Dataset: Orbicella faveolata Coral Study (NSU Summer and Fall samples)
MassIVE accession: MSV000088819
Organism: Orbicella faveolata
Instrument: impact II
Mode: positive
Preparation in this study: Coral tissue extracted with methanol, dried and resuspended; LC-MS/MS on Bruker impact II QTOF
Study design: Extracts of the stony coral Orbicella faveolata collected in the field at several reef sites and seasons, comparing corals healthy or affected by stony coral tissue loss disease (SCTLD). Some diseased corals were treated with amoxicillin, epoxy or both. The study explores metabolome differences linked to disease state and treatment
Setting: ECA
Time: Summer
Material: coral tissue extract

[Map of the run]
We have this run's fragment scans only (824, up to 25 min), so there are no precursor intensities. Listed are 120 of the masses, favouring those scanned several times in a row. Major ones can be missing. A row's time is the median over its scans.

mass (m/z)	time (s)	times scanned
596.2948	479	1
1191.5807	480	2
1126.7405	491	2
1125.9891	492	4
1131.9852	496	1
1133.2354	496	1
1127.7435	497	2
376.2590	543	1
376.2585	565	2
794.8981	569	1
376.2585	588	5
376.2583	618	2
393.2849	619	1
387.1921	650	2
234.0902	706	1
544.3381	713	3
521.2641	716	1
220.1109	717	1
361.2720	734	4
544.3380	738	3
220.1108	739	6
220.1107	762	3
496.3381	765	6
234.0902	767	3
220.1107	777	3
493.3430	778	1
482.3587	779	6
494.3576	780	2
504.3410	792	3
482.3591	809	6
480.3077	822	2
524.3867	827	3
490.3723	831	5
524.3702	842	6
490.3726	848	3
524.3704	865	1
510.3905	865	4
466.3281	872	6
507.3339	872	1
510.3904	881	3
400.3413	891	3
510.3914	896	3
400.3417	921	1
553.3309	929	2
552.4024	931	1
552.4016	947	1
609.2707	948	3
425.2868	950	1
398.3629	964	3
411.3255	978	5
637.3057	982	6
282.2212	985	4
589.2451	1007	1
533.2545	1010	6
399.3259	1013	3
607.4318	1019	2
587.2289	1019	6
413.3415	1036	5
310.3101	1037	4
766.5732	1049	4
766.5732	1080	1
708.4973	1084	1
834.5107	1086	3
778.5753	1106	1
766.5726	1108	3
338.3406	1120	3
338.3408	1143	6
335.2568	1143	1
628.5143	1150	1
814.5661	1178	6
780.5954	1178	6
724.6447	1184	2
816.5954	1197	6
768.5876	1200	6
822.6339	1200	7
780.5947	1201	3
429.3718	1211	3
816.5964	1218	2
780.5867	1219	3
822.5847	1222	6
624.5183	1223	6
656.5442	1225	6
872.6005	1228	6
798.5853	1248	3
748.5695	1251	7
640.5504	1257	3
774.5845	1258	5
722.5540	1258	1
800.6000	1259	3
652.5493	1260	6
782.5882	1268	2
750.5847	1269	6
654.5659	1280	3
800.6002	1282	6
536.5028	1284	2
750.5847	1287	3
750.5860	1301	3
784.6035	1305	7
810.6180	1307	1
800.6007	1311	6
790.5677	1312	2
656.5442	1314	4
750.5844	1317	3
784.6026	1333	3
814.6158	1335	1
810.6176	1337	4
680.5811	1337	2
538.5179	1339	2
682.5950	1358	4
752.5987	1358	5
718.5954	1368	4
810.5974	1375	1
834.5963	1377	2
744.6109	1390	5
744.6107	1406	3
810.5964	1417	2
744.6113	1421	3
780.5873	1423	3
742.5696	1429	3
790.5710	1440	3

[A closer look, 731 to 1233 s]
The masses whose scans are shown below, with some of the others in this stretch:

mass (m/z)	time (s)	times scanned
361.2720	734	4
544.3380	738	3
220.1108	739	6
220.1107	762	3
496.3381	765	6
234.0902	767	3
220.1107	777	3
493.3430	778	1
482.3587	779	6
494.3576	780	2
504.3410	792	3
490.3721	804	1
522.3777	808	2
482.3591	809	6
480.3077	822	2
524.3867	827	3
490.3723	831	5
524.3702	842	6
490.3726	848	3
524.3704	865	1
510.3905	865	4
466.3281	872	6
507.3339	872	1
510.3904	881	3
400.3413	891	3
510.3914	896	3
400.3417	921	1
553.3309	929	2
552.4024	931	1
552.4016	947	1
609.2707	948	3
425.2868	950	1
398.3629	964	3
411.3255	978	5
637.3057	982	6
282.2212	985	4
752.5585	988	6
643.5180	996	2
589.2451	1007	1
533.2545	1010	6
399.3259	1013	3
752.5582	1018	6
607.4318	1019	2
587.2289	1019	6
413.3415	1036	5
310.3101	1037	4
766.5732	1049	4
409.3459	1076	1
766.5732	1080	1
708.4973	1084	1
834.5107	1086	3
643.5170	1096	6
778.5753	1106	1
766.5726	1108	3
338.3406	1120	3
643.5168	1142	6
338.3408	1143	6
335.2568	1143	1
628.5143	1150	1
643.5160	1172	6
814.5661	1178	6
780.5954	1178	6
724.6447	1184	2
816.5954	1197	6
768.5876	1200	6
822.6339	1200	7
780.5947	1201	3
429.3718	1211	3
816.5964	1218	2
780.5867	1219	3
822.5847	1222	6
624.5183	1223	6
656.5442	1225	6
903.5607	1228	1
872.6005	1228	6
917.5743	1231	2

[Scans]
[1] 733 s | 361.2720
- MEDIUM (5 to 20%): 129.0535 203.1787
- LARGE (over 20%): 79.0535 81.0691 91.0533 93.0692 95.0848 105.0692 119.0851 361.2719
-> Ion formula C23H37O3+; adduct and structure open. (p = 1.00).
Annotated peaks:
- m/z 361.2719 C23H37O3+ precursor
- m/z 203.1787 C15H23+ loss of C8H14O3
- m/z 129.0535 C6H9O3+
- m/z 119.0851 C9H11+
- m/z 105.0692 C8H9+
- m/z 95.0848 C7H11+
- m/z 93.0692 C7H9+
- m/z 91.0533 C7H7+
- m/z 81.0691 C6H9+
- m/z 79.0535 C6H7+

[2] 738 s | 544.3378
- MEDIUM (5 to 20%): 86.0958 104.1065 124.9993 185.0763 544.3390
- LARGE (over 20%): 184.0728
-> Level 3: LPC 20:4 | C28H50NO7P | [M+H]+.
Annotated peaks:
- m/z 544.3390 C28H51NO7P+ precursor
- m/z 124.9993 C2H6O4P+
- m/z 104.1065 C5H14NO+
- m/z 86.0958 C5H12N+

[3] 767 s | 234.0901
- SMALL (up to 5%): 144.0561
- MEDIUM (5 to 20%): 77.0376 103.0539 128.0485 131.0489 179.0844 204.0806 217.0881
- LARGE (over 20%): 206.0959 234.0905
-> Likely formula C16H11NO ([M+H]+, ion C16H12NO+). (p = 0.85).
Candidates for C16H11NO [M+H]+, with the chance of each:
- 5,11-dihydrobenzo[b]carbazol-6-one, O=C1c2ccccc2Cc2c1[nH]c1ccccc21 (24%)
- 3-(2-benzofuran-1-yl)-1H-indole, c1ccc2c(-c3c[nH]c4ccccc34)occ2c1 (3%)
- none of these (73%)
Annotated peaks:
- m/z 234.0905 C16H12NO+ precursor
- m/z 217.0881 C16H11N+•
- m/z 206.0959 C15H12N+ loss of CO
- m/z 204.0806 C15H10N+ loss of CH2O
- m/z 179.0844 C14H11+ loss of C2HNO
- m/z 131.0489 C9H7O+ loss of C7H5N
- m/z 128.0485 C9H6N+ loss of C7H6O
- m/z 103.0539 C8H7+ loss of C8H5NO
- m/z 77.0376 C6H5+ loss of C10H7NO

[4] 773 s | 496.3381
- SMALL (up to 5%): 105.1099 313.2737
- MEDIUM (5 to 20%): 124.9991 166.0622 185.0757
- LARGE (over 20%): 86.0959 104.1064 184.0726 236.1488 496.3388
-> Fragments are those of a lysophosphatidylcholine. Mass fits LPC 16:0, C24H50NO7P, as [M+H]+.
Annotated peaks:
- m/z 496.3388 C24H51NO7P+ precursor
- m/z 166.0622 C5H13NO3P+
- m/z 124.9991 C2H6O4P+
- m/z 104.1064 C5H14NO+
- m/z 86.0959 C5H12N+

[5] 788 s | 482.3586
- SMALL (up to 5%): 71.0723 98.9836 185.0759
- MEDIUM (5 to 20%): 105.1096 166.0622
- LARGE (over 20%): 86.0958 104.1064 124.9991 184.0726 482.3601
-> C24H52NO6P, seen as [M+H]+: LPC O-16:0. Branching and the place of the chain on the backbone are not determined. Compound class: ether lysophosphatidylcholine.
Annotated peaks:
- m/z 482.3601 C24H53NO6P+ precursor
- m/z 166.0622 C5H13NO3P+
- m/z 124.9991 C2H6O4P+
- m/z 104.1064 C5H14NO+
- m/z 98.9836 H4O4P+
- m/z 86.0958 C5H12N+

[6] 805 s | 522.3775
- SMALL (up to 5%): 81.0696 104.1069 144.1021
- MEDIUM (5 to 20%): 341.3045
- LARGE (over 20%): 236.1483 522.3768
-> Lipid: LDGTS 20:4 (C30H51NO6, [M+H]+).
Annotated peaks:
- m/z 522.3768 C30H52NO6+ precursor
- m/z 341.3045 C21H41O3+ loss of C9H11NO3
- m/z 236.1483 C10H22NO5+
- m/z 144.1021 C7H14NO2+

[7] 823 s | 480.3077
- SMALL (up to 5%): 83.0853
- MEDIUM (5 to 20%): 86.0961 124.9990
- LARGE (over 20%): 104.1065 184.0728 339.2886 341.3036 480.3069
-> Ion formula C23H47NO7P+; adduct and structure open. (p = 1.00). Class: Glycerophospholipids.
Annotated peaks:
- m/z 480.3069 C23H47NO7P+ precursor
- m/z 341.3036 C21H41O3+ loss of C2H6NO4P
- m/z 339.2886 C21H39O3+ loss of C2H8NO4P
- m/z 124.9990 C2H6O4P+
- m/z 104.1065 C5H14NO+
- m/z 86.0961 C5H12N+
- m/z 83.0853 C6H11+

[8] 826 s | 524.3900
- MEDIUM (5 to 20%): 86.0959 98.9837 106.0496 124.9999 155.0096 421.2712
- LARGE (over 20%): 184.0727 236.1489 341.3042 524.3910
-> [M+H]+ of LDGTS 20:3, C30H53NO6 (rule-based lipid annotation). Double-bond position and branching are not determined.
Annotated peaks:
- m/z 524.3910 C30H54NO6+ precursor
- m/z 341.3042 C21H41O3+ loss of C9H13NO3
- m/z 236.1489 C10H22NO5+
- m/z 106.0496 C3H8NO3+

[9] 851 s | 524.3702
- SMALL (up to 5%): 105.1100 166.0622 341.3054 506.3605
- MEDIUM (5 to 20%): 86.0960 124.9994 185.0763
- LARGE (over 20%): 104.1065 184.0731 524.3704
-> Lipid: LPC 18:0 (C26H54NO7P, [M+H]+).
Annotated peaks:
- m/z 524.3704 C26H55NO7P+ precursor
- m/z 166.0622 C5H13NO3P+
- m/z 124.9994 C2H6O4P+
- m/z 104.1065 C5H14NO+
- m/z 86.0960 C5H12N+

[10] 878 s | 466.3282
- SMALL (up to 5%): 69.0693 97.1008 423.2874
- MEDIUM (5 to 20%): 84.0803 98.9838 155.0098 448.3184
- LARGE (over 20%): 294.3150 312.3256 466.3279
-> Likely formula C23H48NO6P ([M+H]+, ion C23H49NO6P+). (p = 0.95). Class: Glycerophospholipids.
Annotated peaks:
- m/z 466.3279 C23H49NO6P+ precursor
- m/z 448.3184 C23H47NO5P+ loss of H2O
- m/z 312.3256 C20H42NO+ loss of C3H7O5P
- m/z 294.3150 C20H40N+ loss of C3H9O6P
- m/z 155.0098 C3H8O5P+
- m/z 98.9838 H4O4P+
- m/z 84.0803 C5H10N+

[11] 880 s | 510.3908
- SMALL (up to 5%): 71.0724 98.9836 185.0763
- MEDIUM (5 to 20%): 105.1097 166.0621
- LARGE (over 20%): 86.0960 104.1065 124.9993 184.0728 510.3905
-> C26H56NO6P, seen as [M+H]+: LPC O-18:0. Belongs to ether lysophosphatidylcholine.
Annotated peaks:
- m/z 510.3905 C26H57NO6P+ precursor
- m/z 166.0621 C5H13NO3P+
- m/z 124.9993 C2H6O4P+
- m/z 104.1065 C5H14NO+
- m/z 98.9836 H4O4P+
- m/z 86.0960 C5H12N+

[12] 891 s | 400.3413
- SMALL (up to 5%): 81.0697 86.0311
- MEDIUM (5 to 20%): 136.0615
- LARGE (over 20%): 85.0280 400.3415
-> Ion formula C23H46NO4+; adduct and structure open. (p = 1.00). Class: Fatty Acyls.
Annotated peaks:
- m/z 400.3415 C23H46NO4+ precursor
- m/z 85.0280 C4H5O2+

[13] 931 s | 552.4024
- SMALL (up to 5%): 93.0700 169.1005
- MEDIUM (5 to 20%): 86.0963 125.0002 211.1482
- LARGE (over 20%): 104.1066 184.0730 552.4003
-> lysophosphatidylcholine; LPC 20:0; C28H58NO7P; [M+H]+.
Annotated peaks:
- m/z 552.4003 C28H59NO7P+ precursor
- m/z 211.1482 C16H19+
- m/z 169.1005 C13H13+
- m/z 125.0002 C2H6O4P+
- m/z 104.1066 C5H14NO+
- m/z 93.0700 C7H9+
- m/z 86.0963 C5H12N+

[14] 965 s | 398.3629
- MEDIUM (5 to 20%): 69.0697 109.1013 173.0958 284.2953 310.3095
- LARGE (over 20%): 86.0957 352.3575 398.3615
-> Likely formula C24H47NO3 ([M+H]+, ion C24H48NO3+). (p = 0.96).
Candidates for C24H47NO3 [M+H]+, with the chance of each:
- 3-methyl-2-(octadecanoylamino)pentanoic acid, CCCCCCCCCCCCCCCCCC(=O)NC(C(=O)O)C(C)CC (17%)
- 4-methyl-2-(octadecanoylamino)pentanoic acid, CCCCCCCCCCCCCCCCCC(=O)NC(CC(C)C)C(=O)O (4%)
- none of these (79%)
Annotated peaks:
- m/z 398.3615 C24H48NO3+ precursor
- m/z 352.3575 C23H46NO+ loss of CH2O2
- m/z 310.3095 C20H40NO+ loss of C4H8O2
- m/z 284.2953 C18H38NO+ loss of C6H10O2
- m/z 109.1013 C8H13+
- m/z 86.0957 C5H12N+
- m/z 69.0697 C5H9+

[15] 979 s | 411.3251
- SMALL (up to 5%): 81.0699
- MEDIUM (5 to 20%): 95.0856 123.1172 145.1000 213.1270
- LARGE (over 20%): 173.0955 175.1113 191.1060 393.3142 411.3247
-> Ion formula C28H43O2+; adduct and structure open. (p = 1.00). Class: Steroids and steroid derivatives.
Annotated peaks:
- m/z 411.3247 C28H43O2+ precursor
- m/z 393.3142 C28H41O+ loss of H2O
- m/z 213.1270 C15H17O+ loss of C13H26O
- m/z 191.1060 C12H15O2+
- m/z 175.1113 C12H15O+
- m/z 173.0955 C12H13O+
- m/z 145.1000 C11H13+
- m/z 123.1172 C9H15+
- m/z 95.0856 C7H11+
- m/z 81.0699 C6H9+

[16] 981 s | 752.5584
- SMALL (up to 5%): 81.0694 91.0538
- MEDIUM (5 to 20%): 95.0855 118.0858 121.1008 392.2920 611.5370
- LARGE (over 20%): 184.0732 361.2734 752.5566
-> Ion formula C43H79NO7P+; adduct and structure open. (p = 0.95). Class: Glycerophospholipids.
Annotated peaks:
- m/z 752.5566 C43H79NO7P+ precursor
- m/z 611.5370 C41H71O3+ loss of C2H8NO4P
- m/z 361.2734 C23H37O3+
- m/z 121.1008 C9H13+
- m/z 118.0858 C5H12NO2+
- m/z 95.0855 C7H11+
- m/z 91.0538 C7H7+
- m/z 81.0694 C6H9+

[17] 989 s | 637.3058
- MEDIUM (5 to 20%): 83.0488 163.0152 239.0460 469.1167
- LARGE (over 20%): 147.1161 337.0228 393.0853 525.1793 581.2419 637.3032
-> Tentatively CC(C)(C)c1ccc(OP2(=O)OCC3(CO2)COP(=O)(Oc2ccc(C(C)(C)C)cc2C(C)(C)C)OC3)c(C(C)(C)C)c1 (C33H50O8P2, [M+H]+). (p = 0.63).
Candidates for C33H50O8P2 [M+H]+, with the chance of each:
- CC(C)(C)c1ccc(OP2(=O)OCC3(CO2)COP(=O)(Oc2ccc(C(C)(C)C)cc2C(C)(C)C)OC3)c(C(C)(C)C)c1 (63%)
- none of these (37%)
Annotated peaks:
- m/z 637.3032 C33H51O8P2+ precursor
- m/z 581.2419 C29H43O8P2+ loss of C4H8
- m/z 525.1793 C25H35O8P2+ loss of C8H16
- m/z 469.1167 C21H27O8P2+ loss of C12H24
- m/z 393.0853 C15H23O8P2+
- m/z 239.0460 C11H12O4P+
- m/z 163.0152 C5H8O4P+
- m/z 147.1161 C11H15+
- m/z 83.0488 C5H7O+

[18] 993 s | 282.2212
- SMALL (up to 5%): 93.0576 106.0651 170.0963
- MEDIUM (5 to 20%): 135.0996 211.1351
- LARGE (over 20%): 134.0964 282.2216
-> Tentatively N-phenyl-4-(2,4,4-trimethylpentan-2-yl)aniline, CC(C)(C)CC(C)(C)c1ccc(Nc2ccccc2)cc1 (C20H27N, [M+H]+). (p = 0.58). Class: Benzene and substituted derivatives.
Candidates for C20H27N [M+H]+, with the chance of each:
- N-phenyl-4-(2,4,4-trimethylpentan-2-yl)aniline, CC(C)(C)CC(C)(C)c1ccc(Nc2ccccc2)cc1 (58%)
- DBDPA, CC(C)(C)c1ccc(Nc2ccc(C(C)(C)C)cc2)cc1 (10%)
- 4-(2-methylheptan-2-yl)-N-phenylaniline, CCCCCC(C)(C)c1ccc(Nc2ccccc2)cc1 (6%)
- none of these (26%)
Annotated peaks:
- m/z 282.2216 C20H28N+ precursor
- m/z 211.1351 C15H17N+•
- m/z 134.0964 C9H12N+ loss of C11H16

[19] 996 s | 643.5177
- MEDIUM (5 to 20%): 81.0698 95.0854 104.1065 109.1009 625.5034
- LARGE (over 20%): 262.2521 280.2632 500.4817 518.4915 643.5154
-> Likely formula C36H71N2O5P ([M+H]+, ion C36H72N2O5P+). (p = 0.72).
Candidates for C36H71N2O5P [M+H]+, with the chance of each:
- CCCCCCCCCC=CCCC=CC(O)C(COP(=O)(O)CCN)NC(=O)CCCCCCCCCCCCCCC (57%)
- none of these (43%)
Annotated peaks:
- m/z 643.5154 C36H72N2O5P+ precursor
- m/z 625.5034 C36H70N2O4P+ loss of H2O
- m/z 518.4915 C34H64NO2+ loss of C2H8NO3P
- m/z 500.4817 C34H62NO+
- m/z 280.2632 C18H34NO+
- m/z 262.2521 C18H32N+
- m/z 109.1009 C8H13+
- m/z 104.1065 C5H14NO+
- m/z 95.0854 C7H11+
- m/z 81.0698 C6H9+

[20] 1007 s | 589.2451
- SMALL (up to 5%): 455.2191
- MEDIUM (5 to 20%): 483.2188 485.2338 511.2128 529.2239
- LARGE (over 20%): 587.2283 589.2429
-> Best ion formula, uncertain: C35H33N4O5+.

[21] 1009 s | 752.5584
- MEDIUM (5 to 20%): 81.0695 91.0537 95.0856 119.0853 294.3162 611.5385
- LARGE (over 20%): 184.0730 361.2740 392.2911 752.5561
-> Ion formula C43H79NO7P+; adduct and structure open. (p = 1.00). Class: Glycerophospholipids.
Annotated peaks:
- m/z 752.5561 C43H79NO7P+ precursor
- m/z 611.5385 C41H71O3+ loss of C2H8NO4P
- m/z 361.2740 C23H37O3+
- m/z 119.0853 C9H11+
- m/z 95.0856 C7H11+
- m/z 91.0537 C7H7+
- m/z 81.0695 C6H9+

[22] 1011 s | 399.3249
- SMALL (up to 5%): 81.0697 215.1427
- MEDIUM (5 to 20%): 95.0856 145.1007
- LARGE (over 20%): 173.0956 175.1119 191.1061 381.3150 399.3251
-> Likely formula C27H42O2 ([M+H]+, ion C27H43O2+). (p = 0.91). Class: Steroids and steroid derivatives.
Candidates for C27H42O2 [M+H]+, with the chance of each:
- CC(C)CCCC(C)C1CCC2C3=C(CCC21C)C1(C)CCC(O)CC1=CC3=O (44%)
- CC1=C(C=CC2=CCCC3(C)C2CCC3C(C)CCCC(C)C)CC(O)CC1=O (6%)
- none of these (50%)
Annotated peaks:
- m/z 399.3251 C27H43O2+ precursor
- m/z 381.3150 C27H41O+ loss of H2O
- m/z 215.1427 C15H19O+ loss of C12H24O
- m/z 191.1061 C12H15O2+
- m/z 175.1119 C12H15O+
- m/z 173.0956 C12H13O+
- m/z 145.1007 C11H13+
- m/z 95.0856 C7H11+

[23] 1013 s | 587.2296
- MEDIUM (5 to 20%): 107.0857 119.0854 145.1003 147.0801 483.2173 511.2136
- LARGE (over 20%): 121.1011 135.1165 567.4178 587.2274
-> Best ion formula, uncertain: C25H40NaO14+. A better scan would help confirm this. (p = 0.72).
Annotated peaks:
- m/z 587.2274 C25H40NaO14+ precursor
- m/z 483.2173 C22H36NaO10+ loss of C3H4O4
- m/z 147.0801 C10H11O+
- m/z 145.1003 C11H13+
- m/z 135.1165 C10H15+
- m/z 121.1011 C9H13+
- m/z 119.0854 C9H11+
- m/z 107.0857 C8H11+

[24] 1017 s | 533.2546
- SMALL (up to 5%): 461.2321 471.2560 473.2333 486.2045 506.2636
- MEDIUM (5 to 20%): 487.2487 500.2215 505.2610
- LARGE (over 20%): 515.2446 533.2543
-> Likely formula C33H32N4O3 ([M+H]+, ion C33H33N4O3+). (p = 0.80). Class: Tetrapyrroles and derivatives.
Annotated peaks:
- m/z 533.2543 C33H33N4O3+ precursor
- m/z 515.2446 C33H31N4O2+ loss of H2O
- m/z 500.2215 C32H28N4O2+•
- m/z 487.2487 C32H31N4O+ loss of CH2O2

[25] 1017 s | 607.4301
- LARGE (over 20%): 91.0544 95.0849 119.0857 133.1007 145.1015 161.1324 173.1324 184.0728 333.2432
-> By mass alone: 173.1324 C13H17+, 161.1324 C12H17+, 145.1015 C11H13+, 133.1007 C10H13+, 119.0857 C9H11+, 95.0849 C7H11+, 91.0544 C7H7+. Possible markers: 91.0544 (benzyl or tropylium).

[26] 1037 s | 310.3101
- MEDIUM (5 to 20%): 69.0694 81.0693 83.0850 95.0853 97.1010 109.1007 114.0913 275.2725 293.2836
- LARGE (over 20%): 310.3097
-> A weak lead: FA 20:1 amide, C20H39NO, [M+H]+. (p = 0.50).
Annotated peaks:
- m/z 310.3097 C20H40NO+ precursor
- m/z 293.2836 C20H37O+ loss of NH3
- m/z 275.2725 C20H35+ loss of H2O + NH3
- m/z 114.0913 C6H12NO+ loss of C14H28
- m/z 109.1007 C8H13+
- m/z 97.1010 C7H13+
- m/z 95.0853 C7H11+
- m/z 83.0850 C6H11+
- m/z 81.0693 C6H9+
- m/z 69.0694 C5H9+

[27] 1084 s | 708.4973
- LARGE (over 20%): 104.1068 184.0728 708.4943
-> Probably LPC 32:6, C40H70NO7P, as [M+H]+. (p = 0.80).
Annotated peaks:
- m/z 708.4943 C40H71NO7P+ precursor
- m/z 104.1068 C5H14NO+

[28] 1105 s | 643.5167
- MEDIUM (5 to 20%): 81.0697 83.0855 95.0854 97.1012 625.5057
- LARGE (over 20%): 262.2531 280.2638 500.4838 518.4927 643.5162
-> Likely formula C36H71N2O5P ([M+H]+, ion C36H72N2O5P+). (p = 0.73).
Candidates for C36H71N2O5P [M+H]+, with the chance of each:
- CCCCCCCCCC=CCCC=CC(O)C(COP(=O)(O)CCN)NC(=O)CCCCCCCCCCCCCCC (57%)
- none of these (43%)
Annotated peaks:
- m/z 643.5162 C36H72N2O5P+ precursor
- m/z 625.5057 C36H70N2O4P+ loss of H2O
- m/z 518.4927 C34H64NO2+ loss of C2H8NO3P
- m/z 280.2638 C18H34NO+
- m/z 262.2531 C18H32N+
- m/z 97.1012 C7H13+
- m/z 95.0854 C7H11+
- m/z 83.0855 C6H11+
- m/z 81.0697 C6H9+

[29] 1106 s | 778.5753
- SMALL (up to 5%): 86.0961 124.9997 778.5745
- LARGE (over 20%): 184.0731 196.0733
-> Best ion formula, uncertain: C45H81NO7P+.
Annotated peaks:
- m/z 778.5745 C45H81NO7P+ precursor
- m/z 196.0733 C6H15NO4P+

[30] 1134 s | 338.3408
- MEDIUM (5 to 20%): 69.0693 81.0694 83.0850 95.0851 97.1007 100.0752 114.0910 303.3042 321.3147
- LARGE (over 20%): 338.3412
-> Likely formula C22H43NO ([M+H]+, ion C22H44NO+). (p = 0.95). Class: Fatty Acyls.
Annotated peaks:
- m/z 338.3412 C22H44NO+ precursor
- m/z 321.3147 C22H41O+ loss of NH3
- m/z 303.3042 C22H39+ loss of H2O + NH3
- m/z 114.0910 C6H12NO+
- m/z 100.0752 C5H10NO+
- m/z 97.1007 C7H13+
- m/z 95.0851 C7H11+
- m/z 83.0850 C6H11+
- m/z 81.0694 C6H9+
- m/z 69.0693 C5H9+

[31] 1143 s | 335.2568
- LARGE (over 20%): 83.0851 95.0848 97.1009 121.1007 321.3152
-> Ion formula C21H35O3+; adduct and structure open. A better scan would help confirm this. (p = 0.98).
Candidates for C21H34O3 [M+H]+, with the chance of each:
- 3-[(Z)-hexadec-7-enyl]-4-methylfuran-2,5-dione, CCCCCCCCC=CCCCCCCC1=C(C)C(=O)OC1=O (6%)
- CCCC(C)CC(C)CC(C)C=C(C)c1oc(=O)c(C)c(O)c1C (5%)
- none of these (89%)
Annotated peaks:
- m/z 121.1007 C9H13+
- m/z 97.1009 C7H13+
- m/z 95.0848 C7H11+
- m/z 83.0851 C6H11+

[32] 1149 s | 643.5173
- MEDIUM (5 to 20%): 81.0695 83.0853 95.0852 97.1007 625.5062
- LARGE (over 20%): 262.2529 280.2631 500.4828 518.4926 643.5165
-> Likely formula C36H71N2O5P ([M+H]+, ion C36H72N2O5P+). (p = 0.73).
Candidates for C36H71N2O5P [M+H]+, with the chance of each:
- CCCCCCCCCC=CCCC=CC(O)C(COP(=O)(O)CCN)NC(=O)CCCCCCCCCCCCCCC (57%)
- none of these (43%)
Annotated peaks:
- m/z 643.5165 C36H72N2O5P+ precursor
- m/z 625.5062 C36H70N2O4P+ loss of H2O
- m/z 518.4926 C34H64NO2+ loss of C2H8NO3P
- m/z 500.4828 C34H62NO+
- m/z 280.2631 C18H34NO+
- m/z 262.2529 C18H32N+
- m/z 97.1007 C7H13+
- m/z 95.0852 C7H11+
- m/z 83.0853 C6H11+
- m/z 81.0695 C6H9+

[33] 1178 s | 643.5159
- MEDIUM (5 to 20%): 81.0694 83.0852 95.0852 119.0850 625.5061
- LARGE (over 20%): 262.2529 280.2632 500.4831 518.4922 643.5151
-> Likely formula C36H71N2O5P ([M+H]+, ion C36H72N2O5P+). (p = 0.73).
Candidates for C36H71N2O5P [M+H]+, with the chance of each:
- CCCCCCCCCC=CCCC=CC(O)C(COP(=O)(O)CCN)NC(=O)CCCCCCCCCCCCCCC (57%)
- none of these (43%)
Annotated peaks:
- m/z 643.5151 C36H72N2O5P+ precursor
- m/z 625.5061 C36H70N2O4P+ loss of H2O
- m/z 518.4922 C34H64NO2+ loss of C2H8NO3P
- m/z 500.4831 C34H62NO+
- m/z 280.2632 C18H34NO+
- m/z 262.2529 C18H32N+
- m/z 119.0850 C9H11+
- m/z 95.0852 C7H11+
- m/z 83.0852 C6H11+
- m/z 81.0694 C6H9+

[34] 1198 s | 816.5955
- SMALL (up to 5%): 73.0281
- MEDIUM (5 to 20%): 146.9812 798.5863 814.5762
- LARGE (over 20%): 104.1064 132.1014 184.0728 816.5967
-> Precursor loses H2O to 798.5863. By mass alone: 104.1064 C5H14NO+. Possible markers: 104.1064 (choline).

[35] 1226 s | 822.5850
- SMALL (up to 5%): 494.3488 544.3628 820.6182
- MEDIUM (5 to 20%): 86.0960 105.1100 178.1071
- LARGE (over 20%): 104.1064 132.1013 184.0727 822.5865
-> By mass alone: 104.1064 C5H14NO+, 86.0960 C5H12N+. Possible markers: 104.1064 (choline).

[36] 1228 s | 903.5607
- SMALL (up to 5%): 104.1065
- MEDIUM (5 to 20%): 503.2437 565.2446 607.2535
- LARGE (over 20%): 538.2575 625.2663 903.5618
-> Tentatively C=Cc1c(C)c2cc3nc(c4c5nc(cc6[nH]c(cc1[nH]2)c(C)c6CC)C(C)=C5C(=O)OC4(O)C(=O)OC)C(CCC(=O)OCC=C(C)CCCC(C)CCCC(C)CCCC(C)C)C3C or a related isomer (C55H74N4O7, [M+H]+). (p = 0.63). Class: Tetrapyrroles and derivatives.
Annotated peaks:
- m/z 903.5618 C55H75N4O7+ precursor
- m/z 625.2663 C35H37N4O7+
- m/z 607.2535 C35H35N4O6+
- m/z 565.2446 C33H33N4O5+
- m/z 538.2575 C34H36NO5+
- m/z 104.1065 C5H14NO+

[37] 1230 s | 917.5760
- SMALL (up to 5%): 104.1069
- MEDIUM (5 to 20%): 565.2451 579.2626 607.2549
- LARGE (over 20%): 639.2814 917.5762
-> Tentatively C=Cc1c(C)c2cc3nc(c4c5nc(cc6[nH]c(cc1[nH]2)c(C)c6CC)C(C)=C5C(=O)OC4(OC)C(=O)OC)C(CCC(=O)OCC=C(C)CCCC(C)CCCC(C)CCCC(C)C)C3C or a related isomer (C56H76N4O7, [M+H]+). (p = 0.51). Class: Tetrapyrroles and derivatives.
Candidates for C56H76N4O7 [M+H]+, with the chance of each:
- C=Cc1c(C)c2cc3nc(c4c5nc(cc6[nH]c(cc1[nH]2)c(C)c6CC)C(C)=C5C(=O)OC4(OC)C(=O)OC)C(CCC(=O)OCC=C(C)CCCC(C)CCCC(C)CCCC(C)C)C3C (41%)
- C=Cc1c2[nH]c(c1C)C=C1N=C(C(=C(O)C(=O)OC)C3=NC(=CC4=NC(=C2)C(C)=C4CC)C(C)=C3C(=O)OC)C(CCC(=O)OCC=C(C)CCCC(C)CCCC(C)CCCC(C)C)C1C (27%)
- none of these (32%)
Annotated peaks:
- m/z 917.5762 C56H77N4O7+ precursor
- m/z 639.2814 C36H39N4O7+
- m/z 607.2549 C35H35N4O6+
- m/z 579.2626 C36H37NO6+•
- m/z 565.2451 C33H33N4O5+
- m/z 104.1069 C5H14NO+

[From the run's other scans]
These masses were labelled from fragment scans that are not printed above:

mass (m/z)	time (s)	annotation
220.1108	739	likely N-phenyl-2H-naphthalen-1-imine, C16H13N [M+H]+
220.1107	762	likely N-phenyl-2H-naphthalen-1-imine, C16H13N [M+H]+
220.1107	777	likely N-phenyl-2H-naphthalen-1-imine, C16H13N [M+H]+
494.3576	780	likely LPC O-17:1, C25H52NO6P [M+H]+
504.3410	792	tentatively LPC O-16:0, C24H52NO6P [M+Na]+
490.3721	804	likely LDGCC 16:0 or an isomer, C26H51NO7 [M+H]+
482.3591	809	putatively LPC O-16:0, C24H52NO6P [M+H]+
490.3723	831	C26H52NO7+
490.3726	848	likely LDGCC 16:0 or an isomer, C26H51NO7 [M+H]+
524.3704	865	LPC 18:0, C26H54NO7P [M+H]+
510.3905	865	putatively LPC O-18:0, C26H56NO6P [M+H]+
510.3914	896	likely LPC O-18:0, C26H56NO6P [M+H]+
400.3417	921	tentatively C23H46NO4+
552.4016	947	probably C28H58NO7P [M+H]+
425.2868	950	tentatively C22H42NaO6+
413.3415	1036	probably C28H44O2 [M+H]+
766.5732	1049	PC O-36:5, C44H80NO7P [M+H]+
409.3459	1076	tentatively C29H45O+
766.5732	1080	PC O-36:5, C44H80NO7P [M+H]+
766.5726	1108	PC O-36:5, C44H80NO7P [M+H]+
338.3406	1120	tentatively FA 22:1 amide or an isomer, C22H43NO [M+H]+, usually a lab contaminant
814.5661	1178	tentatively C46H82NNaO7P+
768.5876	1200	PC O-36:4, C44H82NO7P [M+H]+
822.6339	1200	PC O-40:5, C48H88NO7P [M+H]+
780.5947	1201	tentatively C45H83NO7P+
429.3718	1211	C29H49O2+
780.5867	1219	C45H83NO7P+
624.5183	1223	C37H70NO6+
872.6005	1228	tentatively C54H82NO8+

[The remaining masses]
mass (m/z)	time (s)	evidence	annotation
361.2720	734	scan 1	C23H37O3+
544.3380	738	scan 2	LPC 20:4, C28H50NO7P [M+H]+
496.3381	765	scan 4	LPC 16:0, C24H50NO7P [M+H]+
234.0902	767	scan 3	probably C16H11NO [M+H]+
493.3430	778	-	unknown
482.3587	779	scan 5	putatively LPC O-16:0, C24H52NO6P [M+H]+
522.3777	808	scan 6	LDGTS 20:4, C30H51NO6 [M+H]+
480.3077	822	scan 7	C23H47NO7P+
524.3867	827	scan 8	LDGTS 20:3, C30H53NO6 [M+H]+
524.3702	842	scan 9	LPC 18:0, C26H54NO7P [M+H]+
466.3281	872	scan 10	probably C23H48NO6P [M+H]+
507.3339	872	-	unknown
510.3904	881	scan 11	putatively LPC O-18:0, C26H56NO6P [M+H]+
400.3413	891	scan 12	C23H46NO4+
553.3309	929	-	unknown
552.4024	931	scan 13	LPC 20:0, C28H58NO7P [M+H]+
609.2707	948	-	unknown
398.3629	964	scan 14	probably C24H47NO3 [M+H]+
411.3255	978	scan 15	C28H43O2+
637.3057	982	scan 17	tentatively CC(C)(C)c1ccc(OP2(=O)OCC3(CO2)COP(=O)(Oc2ccc(C(C)(C)C)cc2C(C)(C)C)OC3)c(C(C)(C)C)c1, C33H50O8P2 [M+H]+, usually a lab contaminant
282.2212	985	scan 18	tentatively N-phenyl-4-(2,4,4-trimethylpentan-2-yl)aniline, C20H27N [M+H]+, usually a lab contaminant
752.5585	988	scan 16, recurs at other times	C43H79NO7P+ (perhaps background, or a peak's tail)
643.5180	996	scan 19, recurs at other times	probably C36H71N2O5P [M+H]+ (perhaps background, or a peak's tail)
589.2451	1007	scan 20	tentatively C35H33N4O5+
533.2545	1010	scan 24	probably C33H32N4O3 [M+H]+
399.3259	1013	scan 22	probably C27H42O2 [M+H]+
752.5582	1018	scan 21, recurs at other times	C43H79NO7P+ (perhaps background, or a peak's tail)
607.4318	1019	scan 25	unknown
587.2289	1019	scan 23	tentatively C25H40NaO14+
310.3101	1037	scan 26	tentatively FA 20:1 amide, C20H39NO [M+H]+
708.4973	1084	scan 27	likely LPC 32:6, C40H70NO7P [M+H]+
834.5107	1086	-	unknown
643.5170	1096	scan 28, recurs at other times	probably C36H71N2O5P [M+H]+ (perhaps background, or a peak's tail)
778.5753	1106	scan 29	tentatively C45H81NO7P+
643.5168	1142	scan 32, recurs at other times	probably C36H71N2O5P [M+H]+ (perhaps background, or a peak's tail)
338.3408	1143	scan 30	probably C22H43NO [M+H]+
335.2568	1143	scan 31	probably C21H35O3+
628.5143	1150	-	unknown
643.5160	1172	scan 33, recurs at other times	probably C36H71N2O5P [M+H]+ (perhaps background, or a peak's tail)
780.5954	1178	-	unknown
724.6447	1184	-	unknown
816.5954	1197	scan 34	unknown
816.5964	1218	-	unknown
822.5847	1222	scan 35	unknown
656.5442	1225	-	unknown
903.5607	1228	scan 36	tentatively C=Cc1c(C)c2cc3nc(c4c5nc(cc6[nH]c(cc1[nH]2)c(C)c6CC)C(C)=C5C(=O)OC4(O)C(=O)OC)C(CCC(=O)OCC=C(C)CCCC(C)CCCC(C)CCCC(C)C)C3C or an isomer, C55H74N4O7 [M+H]+
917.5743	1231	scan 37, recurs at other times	tentatively C=Cc1c(C)c2cc3nc(c4c5nc(cc6[nH]c(cc1[nH]2)c(C)c6CC)C(C)=C5C(=O)OC4(OC)C(=O)OC)C(CCC(=O)OCC=C(C)CCCC(C)CCCC(C)CCCC(C)C)C3C or an isomer, C56H76N4O7 [M+H]+ (perhaps background, or a peak's tail)